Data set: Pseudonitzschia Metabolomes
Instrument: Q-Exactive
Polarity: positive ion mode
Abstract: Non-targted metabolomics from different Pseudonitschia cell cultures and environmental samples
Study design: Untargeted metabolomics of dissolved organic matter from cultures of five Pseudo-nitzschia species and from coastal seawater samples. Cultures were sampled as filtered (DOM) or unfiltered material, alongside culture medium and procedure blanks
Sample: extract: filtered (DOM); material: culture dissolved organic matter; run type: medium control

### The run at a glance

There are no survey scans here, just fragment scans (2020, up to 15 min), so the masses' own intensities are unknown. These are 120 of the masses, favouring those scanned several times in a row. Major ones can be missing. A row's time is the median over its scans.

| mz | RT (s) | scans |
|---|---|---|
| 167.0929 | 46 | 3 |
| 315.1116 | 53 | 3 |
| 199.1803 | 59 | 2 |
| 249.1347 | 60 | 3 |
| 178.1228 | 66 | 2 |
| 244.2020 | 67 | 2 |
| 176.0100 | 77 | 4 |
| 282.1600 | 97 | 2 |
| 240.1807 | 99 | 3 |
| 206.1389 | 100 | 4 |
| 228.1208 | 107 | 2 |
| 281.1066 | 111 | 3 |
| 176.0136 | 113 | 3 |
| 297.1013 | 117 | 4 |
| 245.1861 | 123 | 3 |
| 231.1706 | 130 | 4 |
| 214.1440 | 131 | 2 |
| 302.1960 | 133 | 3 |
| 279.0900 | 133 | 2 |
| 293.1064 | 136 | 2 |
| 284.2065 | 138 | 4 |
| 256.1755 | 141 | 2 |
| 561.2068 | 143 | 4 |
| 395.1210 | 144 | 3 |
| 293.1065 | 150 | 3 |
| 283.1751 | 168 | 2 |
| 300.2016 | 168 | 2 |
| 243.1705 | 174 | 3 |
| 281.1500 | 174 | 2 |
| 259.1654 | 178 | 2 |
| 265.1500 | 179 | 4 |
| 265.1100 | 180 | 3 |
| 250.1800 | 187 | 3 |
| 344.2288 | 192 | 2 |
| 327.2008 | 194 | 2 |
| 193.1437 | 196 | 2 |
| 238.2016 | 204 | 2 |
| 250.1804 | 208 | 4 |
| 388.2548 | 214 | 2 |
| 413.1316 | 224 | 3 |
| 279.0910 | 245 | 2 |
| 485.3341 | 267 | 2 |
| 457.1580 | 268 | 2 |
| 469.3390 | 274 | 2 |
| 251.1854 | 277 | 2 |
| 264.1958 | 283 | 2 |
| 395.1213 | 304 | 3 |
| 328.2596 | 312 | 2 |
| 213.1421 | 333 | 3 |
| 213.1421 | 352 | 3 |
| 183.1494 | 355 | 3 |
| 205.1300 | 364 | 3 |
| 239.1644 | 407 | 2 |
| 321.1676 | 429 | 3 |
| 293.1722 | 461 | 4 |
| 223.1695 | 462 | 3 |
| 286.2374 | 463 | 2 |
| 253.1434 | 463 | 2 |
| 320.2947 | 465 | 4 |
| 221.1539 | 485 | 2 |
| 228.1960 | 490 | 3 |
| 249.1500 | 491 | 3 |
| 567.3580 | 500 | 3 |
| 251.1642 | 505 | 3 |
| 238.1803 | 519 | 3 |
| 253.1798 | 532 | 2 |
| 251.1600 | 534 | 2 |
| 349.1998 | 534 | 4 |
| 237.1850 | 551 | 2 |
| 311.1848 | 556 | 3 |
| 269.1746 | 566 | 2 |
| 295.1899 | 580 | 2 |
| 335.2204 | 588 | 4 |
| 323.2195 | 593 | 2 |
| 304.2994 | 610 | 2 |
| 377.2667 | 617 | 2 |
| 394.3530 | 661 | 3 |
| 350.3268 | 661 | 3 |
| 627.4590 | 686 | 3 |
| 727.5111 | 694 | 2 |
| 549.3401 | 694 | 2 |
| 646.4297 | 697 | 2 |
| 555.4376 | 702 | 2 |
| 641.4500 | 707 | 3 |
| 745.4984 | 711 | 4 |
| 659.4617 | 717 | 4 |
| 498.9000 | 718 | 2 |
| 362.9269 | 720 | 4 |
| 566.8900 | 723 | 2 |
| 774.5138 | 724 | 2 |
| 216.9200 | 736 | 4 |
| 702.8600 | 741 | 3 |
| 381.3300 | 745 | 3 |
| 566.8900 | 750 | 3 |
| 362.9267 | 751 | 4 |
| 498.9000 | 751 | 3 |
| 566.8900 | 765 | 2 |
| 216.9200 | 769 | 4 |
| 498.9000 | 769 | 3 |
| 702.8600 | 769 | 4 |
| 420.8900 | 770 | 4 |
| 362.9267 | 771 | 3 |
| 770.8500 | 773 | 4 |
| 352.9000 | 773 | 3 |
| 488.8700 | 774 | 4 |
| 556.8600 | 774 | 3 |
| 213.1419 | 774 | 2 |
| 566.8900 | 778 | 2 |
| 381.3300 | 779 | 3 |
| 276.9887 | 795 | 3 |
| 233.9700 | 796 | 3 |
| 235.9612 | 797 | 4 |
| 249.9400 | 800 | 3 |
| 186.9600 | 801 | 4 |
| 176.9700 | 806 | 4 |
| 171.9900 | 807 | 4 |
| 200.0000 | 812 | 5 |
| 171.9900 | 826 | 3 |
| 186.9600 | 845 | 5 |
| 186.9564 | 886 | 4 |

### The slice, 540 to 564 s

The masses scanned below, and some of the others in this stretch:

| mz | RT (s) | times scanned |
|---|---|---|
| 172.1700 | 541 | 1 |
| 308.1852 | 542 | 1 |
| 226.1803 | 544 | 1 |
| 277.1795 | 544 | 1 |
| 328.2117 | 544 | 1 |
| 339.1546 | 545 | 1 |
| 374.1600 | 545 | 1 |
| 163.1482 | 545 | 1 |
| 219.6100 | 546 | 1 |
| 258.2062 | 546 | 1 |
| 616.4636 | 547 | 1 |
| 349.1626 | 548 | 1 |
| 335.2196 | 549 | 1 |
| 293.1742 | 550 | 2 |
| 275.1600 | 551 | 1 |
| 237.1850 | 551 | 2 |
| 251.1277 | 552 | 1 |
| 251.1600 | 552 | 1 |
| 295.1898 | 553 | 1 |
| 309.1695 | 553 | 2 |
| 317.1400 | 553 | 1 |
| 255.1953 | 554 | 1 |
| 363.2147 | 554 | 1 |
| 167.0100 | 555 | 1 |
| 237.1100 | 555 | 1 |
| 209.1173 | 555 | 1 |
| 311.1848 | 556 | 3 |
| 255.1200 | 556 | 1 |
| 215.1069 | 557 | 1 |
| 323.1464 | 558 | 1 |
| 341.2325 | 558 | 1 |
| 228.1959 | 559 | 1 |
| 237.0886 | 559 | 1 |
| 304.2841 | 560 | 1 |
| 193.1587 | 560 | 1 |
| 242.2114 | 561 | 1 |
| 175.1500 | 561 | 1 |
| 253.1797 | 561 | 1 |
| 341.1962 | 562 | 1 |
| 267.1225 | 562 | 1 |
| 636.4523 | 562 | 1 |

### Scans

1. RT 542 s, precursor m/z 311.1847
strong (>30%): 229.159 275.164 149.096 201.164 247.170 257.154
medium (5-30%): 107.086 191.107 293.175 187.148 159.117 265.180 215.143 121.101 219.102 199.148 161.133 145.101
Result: The ion is C17H27O5+.
Annotated peaks: 107.086 = C8H11+; 121.101 = C9H13+; 145.101 = C11H13+; 149.096 = C10H13O+; 159.117 = C12H15+; 161.133 = C12H17+; 187.148 = C14H19+; 191.107 = C12H15O2+; 199.148 = C15H19+; 201.164 = C15H21+; 215.143 = C15H19O+; 229.159 = C16H21O+; 247.170 = C16H23O2+ loss of CH2O2 + H2O; 257.154 = C17H21O2+ loss of 3 H2O; 265.180 = C16H25O3+ loss of CH2O2; 275.164 = C17H23O3+ loss of 2 H2O; 293.175 = C17H25O4+ loss of H2O

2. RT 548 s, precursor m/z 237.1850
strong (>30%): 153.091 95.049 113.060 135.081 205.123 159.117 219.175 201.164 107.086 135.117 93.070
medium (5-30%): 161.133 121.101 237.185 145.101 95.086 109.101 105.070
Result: The ion is C15H25O2+.
Annotated peaks: 93.070 = C7H9+; 95.049 = C6H7O+; 95.086 = C7H11+; 105.070 = C8H9+; 107.086 = C8H11+; 109.101 = C8H13+; 113.060 = C6H9O2+; 121.101 = C9H13+; 135.081 = C9H11O+; 135.117 = C10H15+; 153.091 = C9H13O2+ loss of C6H12; 159.117 = C12H15+; 161.133 = C12H17+ loss of C3H8O2; 201.164 = C15H21+ loss of 2 H2O; 219.175 = C15H23O+ loss of H2O; 237.185 = C15H25O2+ precursor

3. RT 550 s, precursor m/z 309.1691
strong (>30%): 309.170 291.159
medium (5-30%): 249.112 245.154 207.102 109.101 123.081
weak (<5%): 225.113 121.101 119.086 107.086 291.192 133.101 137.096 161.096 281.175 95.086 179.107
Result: Ion C17H25O5+, likely [M+H]+ of C17H24O5; structure open.
Annotated peaks: 95.086 = C7H11+; 107.086 = C8H11+; 109.101 = C8H13+; 119.086 = C9H11+; 121.101 = C9H13+; 123.081 = C8H11O+; 133.101 = C10H13+; 137.096 = C9H13O+; 161.096 = C11H13O+; 179.107 = C11H15O2+; 207.102 = C12H15O3+; 225.113 = C12H17O4+ loss of C5H8O; 245.154 = C16H21O2+ loss of CH2O2 + H2O; 249.112 = C14H17O4+ loss of C3H8O; 281.175 = C16H25O4+ loss of CO; 291.159 = C17H23O4+ loss of H2O; 309.170 = C17H25O5+ precursor

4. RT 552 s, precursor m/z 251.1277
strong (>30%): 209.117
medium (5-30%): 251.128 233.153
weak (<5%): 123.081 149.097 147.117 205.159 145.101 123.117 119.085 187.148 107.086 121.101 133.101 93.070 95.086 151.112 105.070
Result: The ion is C14H19O4+.
Annotated peaks: 123.081 = C8H11O+; 209.117 = C12H17O3+ loss of C2H2O; 251.128 = C14H19O4+ precursor

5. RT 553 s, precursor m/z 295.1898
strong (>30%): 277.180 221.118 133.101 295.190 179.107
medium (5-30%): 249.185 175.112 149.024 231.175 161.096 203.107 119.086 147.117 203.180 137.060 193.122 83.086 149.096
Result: Ion C17H27O4+, likely [M+H]+ of C17H26O4; structure open.
Annotated peaks: 83.086 = C6H11+; 119.086 = C9H11+; 133.101 = C10H13+; 137.060 = C8H9O2+; 147.117 = C11H15+; 149.024 = C8H5O3+; 149.096 = C10H13O+; 161.096 = C11H13O+; 175.112 = C12H15O+; 179.107 = C11H15O2+; 193.122 = C12H17O2+; 203.180 = C15H23+ loss of C2H4O4; 221.118 = C13H17O3+ loss of C4H10O; 231.175 = C16H23O+ loss of CH2O2 + H2O; 249.185 = C16H25O2+ loss of CH2O2; 277.180 = C17H25O3+ loss of H2O; 295.190 = C17H27O4+ precursor
Ranked candidates for C17H26O4 [M+H]+: CC(C)(C)C1=CC(O)(CCC(=O)O)C=C(C(C)(C)C)C1=O, p=0.15; not listed, p=0.85

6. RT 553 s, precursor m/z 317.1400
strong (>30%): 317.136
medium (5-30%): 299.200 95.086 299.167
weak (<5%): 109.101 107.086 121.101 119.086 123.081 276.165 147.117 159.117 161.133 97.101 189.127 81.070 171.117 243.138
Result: Low-mass fragments fit 171.117 C13H15+, 161.133 C12H17+, 159.117 C12H15+, 147.117 C11H15+, 123.081 C8H11O+, 121.101 C9H13+, 119.086 C9H11+, 109.101 C8H13+, 107.086 C8H11+, 97.101 C7H13+, 95.086 C7H11+, 81.070 C6H9+.

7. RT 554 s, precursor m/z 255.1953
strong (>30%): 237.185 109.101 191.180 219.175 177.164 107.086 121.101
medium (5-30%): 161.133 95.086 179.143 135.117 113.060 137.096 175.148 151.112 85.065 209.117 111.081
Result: The ion is C15H27O3+.
Annotated peaks: 85.065 = C5H9O+; 95.086 = C7H11+; 107.086 = C8H11+; 109.101 = C8H13+; 111.081 = C7H11O+; 113.060 = C6H9O2+; 121.101 = C9H13+; 135.117 = C10H15+; 137.096 = C9H13O+; 151.112 = C10H15O+; 161.133 = C12H17+; 175.148 = C13H19+; 177.164 = C13H21+ loss of C2H6O3; 179.143 = C12H19O+ loss of C3H8O2; 191.180 = C14H23+ loss of CH2O2 + H2O; 219.175 = C15H23O+ loss of 2 H2O; 237.185 = C15H25O2+ loss of H2O

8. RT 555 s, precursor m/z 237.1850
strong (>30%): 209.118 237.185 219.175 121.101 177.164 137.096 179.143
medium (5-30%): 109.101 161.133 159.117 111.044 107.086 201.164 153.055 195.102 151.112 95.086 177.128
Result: Ion C15H25O2+, likely [M+H]+ of C15H24O2; structure open.
Annotated peaks: 95.086 = C7H11+; 107.086 = C8H11+; 109.101 = C8H13+; 111.044 = C6H7O2+; 121.101 = C9H13+; 137.096 = C9H13O+; 151.112 = C10H15O+ loss of C5H10O; 159.117 = C12H15+; 161.133 = C12H17+ loss of C3H8O2; 177.128 = C12H17O+ loss of C3H8O; 177.164 = C13H21+ loss of C2H4O2; 179.143 = C12H19O+ loss of C3H6O; 201.164 = C15H21+ loss of 2 H2O; 219.175 = C15H23O+ loss of H2O; 237.185 = C15H25O2+ precursor
Ranked candidates for C15H24O2 [M+H]+: Isoacoron, CC1CCC2(CC1=O)C(C)CC(=O)C2C(C)C, p=0.14; not listed, p=0.86

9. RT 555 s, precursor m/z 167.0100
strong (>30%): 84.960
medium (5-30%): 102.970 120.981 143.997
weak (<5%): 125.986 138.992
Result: Reads as calcium adduct ion (CaC3H8N2O2Na+).

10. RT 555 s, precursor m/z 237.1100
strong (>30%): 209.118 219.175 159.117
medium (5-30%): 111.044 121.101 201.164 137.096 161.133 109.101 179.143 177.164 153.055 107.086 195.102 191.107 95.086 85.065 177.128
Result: Low-mass fragments fit 137.096 C9H13O+, 121.101 C9H13+, 111.044 C6H7O2+, 109.101 C8H13+, 107.086 C8H11+, 95.086 C7H11+, 85.065 C5H9O+.

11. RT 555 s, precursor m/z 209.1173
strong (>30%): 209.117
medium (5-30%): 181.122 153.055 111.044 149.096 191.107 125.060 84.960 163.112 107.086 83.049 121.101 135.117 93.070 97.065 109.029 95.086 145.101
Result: The ion is C12H17O3+.
Annotated peaks: 83.049 = C5H7O+; 93.070 = C7H9+; 95.086 = C7H11+; 97.065 = C6H9O+; 107.086 = C8H11+; 109.029 = C6H5O2+; 111.044 = C6H7O2+ loss of C6H10O; 121.101 = C9H13+ loss of C3H4O3; 125.060 = C7H9O2+ loss of C5H8O; 135.117 = C10H15+ loss of C2H2O3; 145.101 = C11H13+ loss of CH2O2 + H2O; 149.096 = C10H13O+ loss of C2H4O2; 153.055 = C8H9O3+ loss of C4H8; 163.112 = C11H15O+ loss of CH2O2; 181.122 = C11H17O2+ loss of CO; 191.107 = C12H15O2+ loss of H2O; 209.117 = C12H17O3+ precursor

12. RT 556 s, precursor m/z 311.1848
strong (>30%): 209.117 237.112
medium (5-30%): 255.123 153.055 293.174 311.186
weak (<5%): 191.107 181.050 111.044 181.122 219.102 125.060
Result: Ion C17H27O5+, likely [M+H]+ of C17H26O5; structure open.
Annotated peaks: 111.044 = C6H7O2+; 153.055 = C8H9O3+; 181.050 = C9H9O4+; 191.107 = C12H15O2+; 209.117 = C12H17O3+; 237.112 = C13H17O4+ loss of C4H10O; 255.123 = C13H19O5+ loss of C4H8; 293.174 = C17H25O4+ loss of H2O; 311.186 = C17H27O5+ precursor

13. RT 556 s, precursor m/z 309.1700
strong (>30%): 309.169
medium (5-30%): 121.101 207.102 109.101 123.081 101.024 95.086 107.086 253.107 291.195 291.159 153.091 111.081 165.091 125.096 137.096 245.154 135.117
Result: The ion is C17H25O5+.
Annotated peaks: 95.086 = C7H11+; 101.024 = C4H5O3+; 107.086 = C8H11+; 109.101 = C8H13+; 111.081 = C7H11O+; 121.101 = C9H13+; 123.081 = C8H11O+; 125.096 = C8H13O+; 135.117 = C10H15+; 137.096 = C9H13O+; 153.091 = C9H13O2+; 165.091 = C10H13O2+; 207.102 = C12H15O3+; 245.154 = C16H21O2+ loss of CH2O2 + H2O; 253.107 = C13H17O5+ loss of C4H8; 291.159 = C17H23O4+ loss of H2O; 309.169 = C17H25O5+ precursor

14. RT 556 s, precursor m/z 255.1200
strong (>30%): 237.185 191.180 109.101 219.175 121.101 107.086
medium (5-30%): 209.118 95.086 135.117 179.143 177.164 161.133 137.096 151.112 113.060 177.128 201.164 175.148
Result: Low-mass fragments fit 113.060 C6H9O2+, 109.101 C8H13+, 95.086 C7H11+.

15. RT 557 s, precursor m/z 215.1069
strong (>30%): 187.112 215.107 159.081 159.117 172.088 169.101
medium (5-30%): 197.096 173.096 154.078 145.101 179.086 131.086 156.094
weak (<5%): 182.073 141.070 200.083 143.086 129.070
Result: The ion is C14H15O2+.
Annotated peaks: 131.086 = C10H11+ loss of C4H4O2; 141.070 = C11H9+ loss of C3H6O2; 145.101 = C11H13+ loss of C3H2O2; 154.078 = C12H10+•; 159.081 = C11H11O+ loss of C3H4O; 159.117 = C12H15+ loss of C2O2; 169.101 = C13H13+ loss of CH2O2; 172.088 = C12H12O+•; 173.096 = C12H13O+ loss of C2H2O; 179.086 = C14H11+ loss of 2 H2O; 187.112 = C13H15O+ loss of CO; 197.096 = C14H13O+ loss of H2O; 215.107 = C14H15O2+ precursor

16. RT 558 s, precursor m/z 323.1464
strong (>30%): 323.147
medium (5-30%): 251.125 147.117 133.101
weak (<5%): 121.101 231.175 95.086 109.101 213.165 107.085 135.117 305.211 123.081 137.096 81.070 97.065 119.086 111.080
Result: Tentative composition C15H24NaO6+.
Annotated peaks: 81.070 = C6H9+; 95.086 = C7H11+; 97.065 = C6H9O+; 107.085 = C8H11+; 109.101 = C8H13+; 111.080 = C7H11O+; 119.086 = C9H11+; 121.101 = C9H13+; 123.081 = C8H11O+; 133.101 = C10H13+; 135.117 = C10H15+; 137.096 = C9H13O+; 147.117 = C11H15+; 251.125 = C12H20NaO4+ loss of C3H4O2; 323.147 = C15H24NaO6+ precursor

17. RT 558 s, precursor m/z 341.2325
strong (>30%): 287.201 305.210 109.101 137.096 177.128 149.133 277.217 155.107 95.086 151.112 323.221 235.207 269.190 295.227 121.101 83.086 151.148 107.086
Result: Ion C19H33O5+, likely [M+H]+ of C19H32O5; structure open.
Annotated peaks: 83.086 = C6H11+; 95.086 = C7H11+; 107.086 = C8H11+; 109.101 = C8H13+; 121.101 = C9H13+; 137.096 = C9H13O+; 149.133 = C11H17+; 151.112 = C10H15O+; 151.148 = C11H19+; 155.107 = C9H15O2+; 177.128 = C12H17O+; 235.207 = C16H27O+; 269.190 = C19H25O+; 277.217 = C18H29O2+ loss of CH2O2 + H2O; 287.201 = C19H27O2+ loss of 3 H2O; 295.227 = C18H31O3+ loss of CH2O2; 323.221 = C19H31O4+ loss of H2O

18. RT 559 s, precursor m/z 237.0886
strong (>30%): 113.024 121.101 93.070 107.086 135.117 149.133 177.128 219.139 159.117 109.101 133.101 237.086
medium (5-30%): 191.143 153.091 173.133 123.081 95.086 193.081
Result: The ion is C14H14NaO2+. This ion alone may not settle the call.

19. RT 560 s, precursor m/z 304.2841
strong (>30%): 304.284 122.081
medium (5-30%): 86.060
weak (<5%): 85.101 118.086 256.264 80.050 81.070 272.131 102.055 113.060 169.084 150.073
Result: [M+H]+ of C17H37NO3; a weak lead is N,N-bis(2-hydroxyethyl)tridecan-1-amine oxide, CCCCCCCCCCCCC[N+]([O-])(CCO)CCO or something close to it. Class: Organonitrogen compounds.
Annotated peaks: 80.050 = C5H6N+; 85.101 = C6H13+; 86.060 = C4H8NO+; 118.086 = C5H12NO2+; 122.081 = C4H12NO3+; 256.264 = C16H34NO+ loss of CH4O2; 304.284 = C17H38NO3+ precursor

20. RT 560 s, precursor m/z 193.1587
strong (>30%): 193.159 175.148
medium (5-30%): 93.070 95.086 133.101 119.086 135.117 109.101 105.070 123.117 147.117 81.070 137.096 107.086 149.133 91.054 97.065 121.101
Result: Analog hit: 12-Hydroxy lauric acid | O=C(O)CCCCCCCCCCCO | [M+H-2H2O]+ | delta +12.0000 | +C. Ion formula C13H21O+. The link is tentative.
Annotated peaks: 81.070 = C6H9+; 91.054 = C7H7+; 93.070 = C7H9+; 95.086 = C7H11+ loss of C6H10O; 97.065 = C6H9O+ loss of C7H12; 105.070 = C8H9+ loss of C5H12O; 107.086 = C8H11+ loss of C5H10O; 109.101 = C8H13+ loss of C5H8O; 119.086 = C9H11+ loss of C4H10O; 121.101 = C9H13+ loss of C4H8O; 123.117 = C9H15+ loss of C4H6O; 133.101 = C10H13+ loss of C3H8O; 135.117 = C10H15+ loss of C3H6O; 137.096 = C9H13O+ loss of C4H8; 147.117 = C11H15+ loss of C2H6O; 149.133 = C11H17+ loss of C2H4O; 175.148 = C13H19+ loss of H2O; 193.159 = C13H21O+ precursor

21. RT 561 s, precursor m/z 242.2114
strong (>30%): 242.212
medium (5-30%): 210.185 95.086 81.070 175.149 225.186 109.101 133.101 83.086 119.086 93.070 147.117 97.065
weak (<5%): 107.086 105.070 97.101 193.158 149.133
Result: The ion is C14H28NO2+.
Annotated peaks: 81.070 = C6H9+; 83.086 = C6H11+; 93.070 = C7H9+; 95.086 = C7H11+; 97.065 = C6H9O+; 97.101 = C7H13+; 105.070 = C8H9+; 107.086 = C8H11+; 109.101 = C8H13+; 119.086 = C9H11+; 133.101 = C10H13+; 147.117 = C11H15+; 149.133 = C11H17+; 175.149 = C13H19+; 193.158 = C13H21O+; 210.185 = C13H24NO+ loss of CH4O; 225.186 = C14H25O2+ loss of NH3; 242.212 = C14H28NO2+ precursor

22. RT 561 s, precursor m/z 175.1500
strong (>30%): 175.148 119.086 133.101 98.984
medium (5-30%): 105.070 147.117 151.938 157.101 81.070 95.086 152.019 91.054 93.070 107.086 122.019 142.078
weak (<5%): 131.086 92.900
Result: The ion is C13H19+.
Annotated peaks: 81.070 = C6H9+ loss of C7H10; 91.054 = C7H7+ loss of C6H12; 93.070 = C7H9+ loss of C6H10; 95.086 = C7H11+ loss of C6H8; 105.070 = C8H9+ loss of C5H10; 107.086 = C8H11+ loss of C5H8; 119.086 = C9H11+ loss of C4H8; 133.101 = C10H13+ loss of C3H6; 147.117 = C11H15+ loss of C2H4; 175.148 = C13H19+ precursor

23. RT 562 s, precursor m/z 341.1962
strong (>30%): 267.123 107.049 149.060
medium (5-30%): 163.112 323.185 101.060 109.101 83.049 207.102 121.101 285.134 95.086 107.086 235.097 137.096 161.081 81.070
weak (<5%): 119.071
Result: The ion is C18H29O6+.
Annotated peaks: 81.070 = C6H9+; 83.049 = C5H7O+; 95.086 = C7H11+; 101.060 = C5H9O2+; 107.049 = C7H7O+; 107.086 = C8H11+; 109.101 = C8H13+; 119.071 = C5H11O3+; 121.101 = C9H13+; 137.096 = C9H13O+; 149.060 = C9H9O2+; 161.081 = C7H13O4+; 163.112 = C11H15O+; 207.102 = C12H15O3+; 267.123 = C14H19O5+ loss of C4H10O; 285.134 = C14H21O6+ loss of C4H8

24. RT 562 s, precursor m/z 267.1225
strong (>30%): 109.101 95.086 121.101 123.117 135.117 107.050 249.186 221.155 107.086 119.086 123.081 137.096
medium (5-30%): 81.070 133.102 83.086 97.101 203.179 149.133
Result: Tentative composition C14H19O5+.
Annotated peaks: 81.070 = C6H9+; 83.086 = C6H11+; 95.086 = C7H11+; 97.101 = C7H13+; 107.050 = C7H7O+; 107.086 = C8H11+; 109.101 = C8H13+; 119.086 = C9H11+; 121.101 = C9H13+; 123.081 = C8H11O+; 123.117 = C9H15+; 133.102 = C10H13+; 135.117 = C10H15+; 137.096 = C9H13O+; 149.133 = C11H17+

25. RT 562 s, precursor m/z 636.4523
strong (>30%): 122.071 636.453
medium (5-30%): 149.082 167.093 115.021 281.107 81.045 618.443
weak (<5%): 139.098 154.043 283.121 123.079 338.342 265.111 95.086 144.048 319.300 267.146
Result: Low-mass fragments fit 167.093 C7H11N4O+, 149.082 C7H9N4+, 122.071 C6H8N3+, 81.045 C4H5N2+.

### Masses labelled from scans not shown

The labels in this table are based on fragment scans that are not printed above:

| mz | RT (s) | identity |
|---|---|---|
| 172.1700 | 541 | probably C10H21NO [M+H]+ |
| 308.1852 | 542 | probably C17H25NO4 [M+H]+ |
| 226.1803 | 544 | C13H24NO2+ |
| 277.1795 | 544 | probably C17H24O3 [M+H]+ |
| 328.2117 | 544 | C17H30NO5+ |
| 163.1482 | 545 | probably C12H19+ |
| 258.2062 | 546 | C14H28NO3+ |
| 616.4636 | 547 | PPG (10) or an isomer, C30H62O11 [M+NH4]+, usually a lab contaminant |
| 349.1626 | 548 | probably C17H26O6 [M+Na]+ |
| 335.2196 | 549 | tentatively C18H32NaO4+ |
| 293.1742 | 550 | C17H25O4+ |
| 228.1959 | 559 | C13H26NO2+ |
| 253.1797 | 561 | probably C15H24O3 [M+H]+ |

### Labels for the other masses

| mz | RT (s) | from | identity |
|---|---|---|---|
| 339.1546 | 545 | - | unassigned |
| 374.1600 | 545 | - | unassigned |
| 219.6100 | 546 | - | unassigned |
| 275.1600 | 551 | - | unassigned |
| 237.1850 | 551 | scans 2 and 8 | probably C15H24O2 [M+H]+ |
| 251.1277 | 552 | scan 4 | C14H19O4+ |
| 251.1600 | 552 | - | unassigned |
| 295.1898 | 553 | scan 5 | probably C17H26O4 [M+H]+ |
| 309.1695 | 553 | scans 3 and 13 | probably C17H24O5 [M+H]+ |
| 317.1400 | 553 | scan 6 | unassigned |
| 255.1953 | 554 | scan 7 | C15H27O3+ |
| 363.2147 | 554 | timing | probably [M+Na]+ of the molecule that gives 341.2325 (C19H32O5) |
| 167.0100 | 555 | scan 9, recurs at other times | probably a calcium adduct ion (perhaps background, or a peak's tail) |
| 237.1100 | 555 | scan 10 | unassigned |
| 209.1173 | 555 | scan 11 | C12H17O3+ |
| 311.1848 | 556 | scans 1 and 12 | probably C17H26O5 [M+H]+ |
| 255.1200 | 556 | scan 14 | unassigned |
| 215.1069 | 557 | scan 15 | C14H15O2+ |
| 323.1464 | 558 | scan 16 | tentatively C15H24NaO6+ |
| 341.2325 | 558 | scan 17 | probably C19H32O5 [M+H]+ |
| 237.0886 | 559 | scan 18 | probably C14H14NaO2+ |
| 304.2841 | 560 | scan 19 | tentatively N,N-bis(2-hydroxyethyl)tridecan-1-amine oxide or an isomer, C17H37NO3 [M+H]+, usually a lab contaminant |
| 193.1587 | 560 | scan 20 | C13H21O+ |
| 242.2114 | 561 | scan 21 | C14H28NO2+ |
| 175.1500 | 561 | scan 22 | C13H19+ |
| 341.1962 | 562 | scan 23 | C18H29O6+ |
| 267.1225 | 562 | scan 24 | tentatively C14H19O5+ |
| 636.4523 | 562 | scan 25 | unassigned |

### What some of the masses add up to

- At 558 s, 2 masses probably come from one molecule, C19H32O5: 341.2325 [M+H]+ and 363.2147 [M+Na]+.